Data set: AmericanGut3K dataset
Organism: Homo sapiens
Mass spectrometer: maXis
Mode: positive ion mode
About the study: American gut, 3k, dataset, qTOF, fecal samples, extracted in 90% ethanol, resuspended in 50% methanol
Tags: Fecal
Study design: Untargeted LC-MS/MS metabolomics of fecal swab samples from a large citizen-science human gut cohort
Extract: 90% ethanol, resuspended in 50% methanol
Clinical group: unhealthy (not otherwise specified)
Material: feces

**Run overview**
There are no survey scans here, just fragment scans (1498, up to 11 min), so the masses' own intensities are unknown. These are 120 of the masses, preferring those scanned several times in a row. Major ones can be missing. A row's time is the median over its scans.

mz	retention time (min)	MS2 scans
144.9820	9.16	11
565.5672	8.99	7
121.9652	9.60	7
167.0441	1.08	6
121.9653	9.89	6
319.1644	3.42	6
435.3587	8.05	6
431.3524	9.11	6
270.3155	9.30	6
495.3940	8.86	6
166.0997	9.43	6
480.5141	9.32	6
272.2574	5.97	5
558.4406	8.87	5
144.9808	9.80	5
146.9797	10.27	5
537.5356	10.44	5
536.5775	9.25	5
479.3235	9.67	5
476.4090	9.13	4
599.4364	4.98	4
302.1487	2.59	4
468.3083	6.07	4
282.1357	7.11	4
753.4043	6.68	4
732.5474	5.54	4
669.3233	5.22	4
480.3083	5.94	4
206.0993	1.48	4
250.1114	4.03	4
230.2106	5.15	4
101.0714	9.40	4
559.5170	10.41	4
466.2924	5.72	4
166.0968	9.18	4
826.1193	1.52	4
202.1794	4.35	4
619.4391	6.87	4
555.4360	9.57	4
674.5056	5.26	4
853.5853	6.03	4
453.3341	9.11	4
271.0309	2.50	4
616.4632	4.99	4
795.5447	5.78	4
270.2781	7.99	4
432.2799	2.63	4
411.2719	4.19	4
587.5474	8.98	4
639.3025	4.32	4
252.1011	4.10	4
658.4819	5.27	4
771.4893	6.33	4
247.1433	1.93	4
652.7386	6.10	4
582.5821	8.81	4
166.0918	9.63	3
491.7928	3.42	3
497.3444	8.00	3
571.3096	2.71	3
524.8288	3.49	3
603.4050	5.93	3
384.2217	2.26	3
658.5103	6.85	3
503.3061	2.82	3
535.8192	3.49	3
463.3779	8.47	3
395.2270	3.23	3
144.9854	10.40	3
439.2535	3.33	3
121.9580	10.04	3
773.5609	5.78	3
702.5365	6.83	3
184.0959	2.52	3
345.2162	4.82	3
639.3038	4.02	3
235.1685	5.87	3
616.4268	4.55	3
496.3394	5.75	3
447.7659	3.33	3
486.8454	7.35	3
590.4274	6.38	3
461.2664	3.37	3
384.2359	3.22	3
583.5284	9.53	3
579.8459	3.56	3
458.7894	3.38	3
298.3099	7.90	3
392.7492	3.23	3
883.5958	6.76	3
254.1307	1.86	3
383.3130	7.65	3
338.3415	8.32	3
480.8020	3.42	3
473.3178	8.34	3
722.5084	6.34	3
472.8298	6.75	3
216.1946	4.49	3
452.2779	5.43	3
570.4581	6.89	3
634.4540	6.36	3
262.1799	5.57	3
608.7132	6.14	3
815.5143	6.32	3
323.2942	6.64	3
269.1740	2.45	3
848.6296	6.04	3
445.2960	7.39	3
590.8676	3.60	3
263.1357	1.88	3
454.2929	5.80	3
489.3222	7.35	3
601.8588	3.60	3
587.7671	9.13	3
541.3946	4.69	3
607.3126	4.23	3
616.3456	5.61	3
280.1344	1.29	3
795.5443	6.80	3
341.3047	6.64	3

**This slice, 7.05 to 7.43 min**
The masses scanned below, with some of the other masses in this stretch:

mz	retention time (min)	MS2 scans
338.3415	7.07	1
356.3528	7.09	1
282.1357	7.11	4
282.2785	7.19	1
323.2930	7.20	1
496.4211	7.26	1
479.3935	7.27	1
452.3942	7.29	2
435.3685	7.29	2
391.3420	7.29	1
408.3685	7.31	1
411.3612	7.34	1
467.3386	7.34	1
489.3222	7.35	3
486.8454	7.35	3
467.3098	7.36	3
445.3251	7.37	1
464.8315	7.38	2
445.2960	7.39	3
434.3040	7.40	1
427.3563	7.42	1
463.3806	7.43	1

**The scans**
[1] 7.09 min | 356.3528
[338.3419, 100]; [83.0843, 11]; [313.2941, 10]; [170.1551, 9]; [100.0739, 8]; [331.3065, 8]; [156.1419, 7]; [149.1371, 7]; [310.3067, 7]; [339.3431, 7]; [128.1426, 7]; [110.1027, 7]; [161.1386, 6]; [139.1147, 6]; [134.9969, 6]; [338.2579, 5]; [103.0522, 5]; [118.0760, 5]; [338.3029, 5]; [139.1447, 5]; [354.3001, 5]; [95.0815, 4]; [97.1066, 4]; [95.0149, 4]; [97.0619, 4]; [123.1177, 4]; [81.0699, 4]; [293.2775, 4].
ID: The ion is C22H46NO2+. This scan alone may not settle the call. (p = 0.97).
Annotated peaks: 81.0699: C6H9+ | 128.1426: C8H18N+ | 338.3419: C22H44NO+ (H2O lost)

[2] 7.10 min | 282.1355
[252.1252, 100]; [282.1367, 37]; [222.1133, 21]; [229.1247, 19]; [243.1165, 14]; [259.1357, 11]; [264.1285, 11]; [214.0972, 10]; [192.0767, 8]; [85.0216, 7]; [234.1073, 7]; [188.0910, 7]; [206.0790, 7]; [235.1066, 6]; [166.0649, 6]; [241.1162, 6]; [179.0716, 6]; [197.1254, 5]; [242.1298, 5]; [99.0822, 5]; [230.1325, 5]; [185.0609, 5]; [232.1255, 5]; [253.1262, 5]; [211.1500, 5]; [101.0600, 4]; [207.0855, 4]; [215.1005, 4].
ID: Mass differences fit CH2O to 252.1252, C2H4O2 to 222.1133.

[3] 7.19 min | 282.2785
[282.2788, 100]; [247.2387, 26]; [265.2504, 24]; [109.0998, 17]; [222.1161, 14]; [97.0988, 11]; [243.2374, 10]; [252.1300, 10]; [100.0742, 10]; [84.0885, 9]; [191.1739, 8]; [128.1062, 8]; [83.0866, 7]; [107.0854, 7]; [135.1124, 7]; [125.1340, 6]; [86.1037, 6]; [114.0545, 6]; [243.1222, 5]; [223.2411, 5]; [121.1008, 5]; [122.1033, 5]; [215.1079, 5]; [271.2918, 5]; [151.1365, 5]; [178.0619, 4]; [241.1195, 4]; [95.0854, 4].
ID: The ion is C18H36NO+.

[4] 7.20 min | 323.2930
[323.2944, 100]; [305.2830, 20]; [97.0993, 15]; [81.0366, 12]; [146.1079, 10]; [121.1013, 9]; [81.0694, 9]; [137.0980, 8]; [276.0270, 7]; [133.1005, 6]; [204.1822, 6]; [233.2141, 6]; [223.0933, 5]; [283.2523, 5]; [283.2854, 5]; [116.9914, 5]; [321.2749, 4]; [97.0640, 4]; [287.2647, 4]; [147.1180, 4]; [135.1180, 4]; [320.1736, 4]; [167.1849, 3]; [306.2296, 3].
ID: The ion is C21H39O2+. This scan alone may not settle the call.

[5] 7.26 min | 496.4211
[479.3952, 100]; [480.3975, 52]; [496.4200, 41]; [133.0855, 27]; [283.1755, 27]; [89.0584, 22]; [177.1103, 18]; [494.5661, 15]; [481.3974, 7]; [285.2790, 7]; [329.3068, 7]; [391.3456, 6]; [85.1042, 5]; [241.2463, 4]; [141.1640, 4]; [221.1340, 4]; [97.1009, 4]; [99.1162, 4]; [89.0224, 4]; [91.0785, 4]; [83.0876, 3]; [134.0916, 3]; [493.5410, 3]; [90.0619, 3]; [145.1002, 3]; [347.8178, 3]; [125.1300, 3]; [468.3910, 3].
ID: Tentative composition C26H58NO7+. This scan alone may not settle the call. (p = 0.73).
Chance of each structure for C26H54O7 [M+NH4]+: 0.29 3,6,9,12,15,18-Hexaoxadotriacontan-1-ol, CCCCCCCCCCCCCCOCCOCCOCCOCCOCCOCCO | 0.71 something else
Annotated peaks: 141.1640: C10H21+ | 283.1755: C12H27O7+ | 479.3952: C26H55O7+ (NH3 lost) | 496.4200: precursor

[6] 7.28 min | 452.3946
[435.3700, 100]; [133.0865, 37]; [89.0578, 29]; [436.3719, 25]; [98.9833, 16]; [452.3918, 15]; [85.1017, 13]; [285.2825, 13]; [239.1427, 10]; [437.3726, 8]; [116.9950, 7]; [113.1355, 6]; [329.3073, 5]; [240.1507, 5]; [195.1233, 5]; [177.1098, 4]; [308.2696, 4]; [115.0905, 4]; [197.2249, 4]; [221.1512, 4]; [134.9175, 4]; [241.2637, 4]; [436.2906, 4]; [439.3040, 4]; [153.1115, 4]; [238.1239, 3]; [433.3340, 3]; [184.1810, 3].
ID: The ion is C24H54NO6+. This scan alone may not settle the call.

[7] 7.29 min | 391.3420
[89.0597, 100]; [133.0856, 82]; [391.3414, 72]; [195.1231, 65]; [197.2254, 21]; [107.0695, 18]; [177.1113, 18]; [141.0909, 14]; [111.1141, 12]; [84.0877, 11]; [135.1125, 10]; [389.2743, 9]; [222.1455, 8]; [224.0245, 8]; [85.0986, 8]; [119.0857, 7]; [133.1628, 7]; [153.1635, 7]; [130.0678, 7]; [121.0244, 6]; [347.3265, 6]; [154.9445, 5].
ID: [M+H]+ of C22H46O5; a weak lead is 2-[2-[2-(2-tetradecoxyethoxy)ethoxy]ethoxy]ethanol, CCCCCCCCCCCCCCOCCOCCOCCOCCO or something close to it. (p = 0.69). Class: Organooxygen compounds.
Annotated peaks: 107.0695: C4H11O3+ | 119.0857: C9H11+ | 141.0909: C8H13O2+ | 153.1635: C11H21+ | 195.1231: C8H19O5+ | 197.2254: C14H29+ | 391.3414: precursor

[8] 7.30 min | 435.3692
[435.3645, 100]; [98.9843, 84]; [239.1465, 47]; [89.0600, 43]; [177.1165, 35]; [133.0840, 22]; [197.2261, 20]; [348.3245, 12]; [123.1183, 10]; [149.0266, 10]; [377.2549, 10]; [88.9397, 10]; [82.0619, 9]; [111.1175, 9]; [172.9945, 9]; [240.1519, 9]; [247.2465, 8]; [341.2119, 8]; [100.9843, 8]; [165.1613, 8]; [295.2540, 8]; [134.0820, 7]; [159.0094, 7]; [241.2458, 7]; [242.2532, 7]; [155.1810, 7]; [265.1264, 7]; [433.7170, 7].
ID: Likely formula C24H50O6 ([M+H]+, ion C24H51O6+).

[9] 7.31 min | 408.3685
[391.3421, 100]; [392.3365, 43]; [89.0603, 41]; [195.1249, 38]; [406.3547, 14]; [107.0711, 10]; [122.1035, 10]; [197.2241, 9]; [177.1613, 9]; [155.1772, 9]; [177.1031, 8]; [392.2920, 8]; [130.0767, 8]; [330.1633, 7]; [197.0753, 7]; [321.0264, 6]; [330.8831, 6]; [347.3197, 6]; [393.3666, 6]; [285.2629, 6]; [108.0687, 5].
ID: Appears at about the same time as scan 7, and together they fit one molecule, C22H46O5, as [M+H]+ there and [M+NH4]+ here. The ion is then C22H50NO5+.
Annotated peaks: 107.0711: C4H11O3+ | 391.3421: C22H47O5+ (NH3 lost) | 392.3365: C21H46NO5+ (CH4 lost)

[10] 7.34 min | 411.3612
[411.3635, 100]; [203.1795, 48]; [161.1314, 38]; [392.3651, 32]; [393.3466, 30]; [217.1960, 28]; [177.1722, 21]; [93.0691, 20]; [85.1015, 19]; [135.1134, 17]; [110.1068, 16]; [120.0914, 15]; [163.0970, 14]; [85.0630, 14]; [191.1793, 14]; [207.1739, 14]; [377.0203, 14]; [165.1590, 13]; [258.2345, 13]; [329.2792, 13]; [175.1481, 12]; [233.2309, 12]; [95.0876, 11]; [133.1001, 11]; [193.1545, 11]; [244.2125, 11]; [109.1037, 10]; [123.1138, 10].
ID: Tentative composition C29H47O+.

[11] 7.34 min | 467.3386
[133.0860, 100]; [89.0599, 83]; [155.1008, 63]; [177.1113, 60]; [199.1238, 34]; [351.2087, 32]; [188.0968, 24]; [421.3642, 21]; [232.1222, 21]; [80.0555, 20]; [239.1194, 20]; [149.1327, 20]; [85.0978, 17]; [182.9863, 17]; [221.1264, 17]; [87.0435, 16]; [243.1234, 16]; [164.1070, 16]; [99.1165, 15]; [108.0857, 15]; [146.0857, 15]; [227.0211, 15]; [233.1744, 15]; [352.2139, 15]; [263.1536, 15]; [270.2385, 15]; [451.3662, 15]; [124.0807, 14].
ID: Tentative composition C27H47O6+. This scan alone may not settle the call.

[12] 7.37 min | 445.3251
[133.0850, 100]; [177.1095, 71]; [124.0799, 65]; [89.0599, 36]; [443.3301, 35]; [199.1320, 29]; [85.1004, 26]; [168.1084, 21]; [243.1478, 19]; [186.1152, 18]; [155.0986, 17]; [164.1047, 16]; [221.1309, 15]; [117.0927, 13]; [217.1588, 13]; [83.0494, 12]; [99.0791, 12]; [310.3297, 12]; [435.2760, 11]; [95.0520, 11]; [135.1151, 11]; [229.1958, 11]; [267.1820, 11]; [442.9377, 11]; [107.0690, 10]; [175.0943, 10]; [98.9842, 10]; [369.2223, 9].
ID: Fragments with one fitting formula: 107.0690 C4H11O3+, 89.0599 C4H9O2+, 85.1004 C6H13+, 83.0494 C5H7O+. Often a marker: 89.0599 (polyethylene glycol unit); isomers are possible.

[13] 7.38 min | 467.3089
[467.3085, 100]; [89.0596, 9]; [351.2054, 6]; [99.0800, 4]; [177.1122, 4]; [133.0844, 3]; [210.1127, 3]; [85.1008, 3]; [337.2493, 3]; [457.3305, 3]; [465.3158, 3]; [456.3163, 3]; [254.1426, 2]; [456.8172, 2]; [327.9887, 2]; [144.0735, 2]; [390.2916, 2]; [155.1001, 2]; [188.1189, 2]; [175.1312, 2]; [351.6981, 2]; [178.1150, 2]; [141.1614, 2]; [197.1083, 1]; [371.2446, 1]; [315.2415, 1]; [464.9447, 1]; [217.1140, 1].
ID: Fragments with one fitting formula: 89.0596 C4H9O2+, 85.1008 C6H13+. Often a marker: 89.0596 (polyethylene glycol unit); isomers are possible.

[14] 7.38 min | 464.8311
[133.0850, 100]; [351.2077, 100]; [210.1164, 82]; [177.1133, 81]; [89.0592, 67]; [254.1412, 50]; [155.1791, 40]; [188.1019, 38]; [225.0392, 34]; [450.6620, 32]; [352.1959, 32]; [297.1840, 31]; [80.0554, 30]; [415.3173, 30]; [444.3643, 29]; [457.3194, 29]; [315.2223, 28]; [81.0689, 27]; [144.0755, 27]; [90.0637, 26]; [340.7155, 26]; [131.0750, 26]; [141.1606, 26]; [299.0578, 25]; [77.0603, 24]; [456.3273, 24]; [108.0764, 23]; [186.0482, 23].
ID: Fragments with one fitting formula: 155.1791 C11H23+, 144.0755 C5H10N3O2+, 89.0592 C4H9O2+, 81.0689 C6H9+, 77.0603 C3H9O2+. Often a marker: 89.0592 (polyethylene glycol unit); isomers are possible.

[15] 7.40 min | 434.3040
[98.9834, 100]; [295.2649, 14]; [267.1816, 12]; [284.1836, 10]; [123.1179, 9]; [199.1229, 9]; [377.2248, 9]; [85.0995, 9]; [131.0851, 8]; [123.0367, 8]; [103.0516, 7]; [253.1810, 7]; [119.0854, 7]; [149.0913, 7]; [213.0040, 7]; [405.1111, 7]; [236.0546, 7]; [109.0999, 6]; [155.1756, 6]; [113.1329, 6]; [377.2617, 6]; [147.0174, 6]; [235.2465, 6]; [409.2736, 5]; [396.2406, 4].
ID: Fragments with one fitting formula: 149.0913 C5H13N2O3+, 131.0851 C10H11+, 119.0854 C9H11+, 113.1329 C8H17+. Ranked ion formulas (unconfirmed): C22H45NO5P+ 0.27.

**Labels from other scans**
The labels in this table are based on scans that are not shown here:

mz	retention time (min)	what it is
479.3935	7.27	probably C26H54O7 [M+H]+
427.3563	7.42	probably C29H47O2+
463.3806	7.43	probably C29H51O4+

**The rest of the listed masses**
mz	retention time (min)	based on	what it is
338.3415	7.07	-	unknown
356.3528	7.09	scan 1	probably C22H46NO2+
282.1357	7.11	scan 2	unknown
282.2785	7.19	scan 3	probably C18H36NO+
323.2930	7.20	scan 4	probably C21H39O2+
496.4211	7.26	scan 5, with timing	probably [M+NH4]+ of the molecule that gives 479.3935 (C26H54O7)
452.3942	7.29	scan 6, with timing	probably [M+NH4]+ of the molecule that gives 435.3685 (C24H50O6)
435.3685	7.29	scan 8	probably C24H50O6 [M+H]+
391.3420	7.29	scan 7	tentatively 2-[2-[2-(2-tetradecoxyethoxy)ethoxy]ethoxy]ethanol or an isomer, C22H46O5 [M+H]+, usually a lab contaminant
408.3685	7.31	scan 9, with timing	probably [M+NH4]+ of the molecule that gives 391.3420 (C22H46O5), usually a lab contaminant
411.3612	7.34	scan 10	tentatively C29H47O+
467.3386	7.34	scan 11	tentatively C27H47O6+
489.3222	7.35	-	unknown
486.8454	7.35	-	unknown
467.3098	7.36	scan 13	unknown
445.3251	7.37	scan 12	unknown
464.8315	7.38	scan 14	unknown
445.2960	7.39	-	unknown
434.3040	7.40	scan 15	unknown

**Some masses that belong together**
- At 7.27 min, 2 masses probably come from one molecule, C26H54O7: 479.3935 [M+H]+ and 496.4211 [M+NH4]+.
- At 7.29 min, 2 masses probably come from one molecule, C24H50O6: 435.3685 [M+H]+ and 452.3942 [M+NH4]+.
- At 7.29 min, 2 masses probably come from one molecule, tentatively 2-[2-[2-(2-tetradecoxyethoxy)ethoxy]ethoxy]ethanol or an isomer (C22H46O5), usually a lab contaminant: 391.3420 [M+H]+ and 408.3685 [M+NH4]+.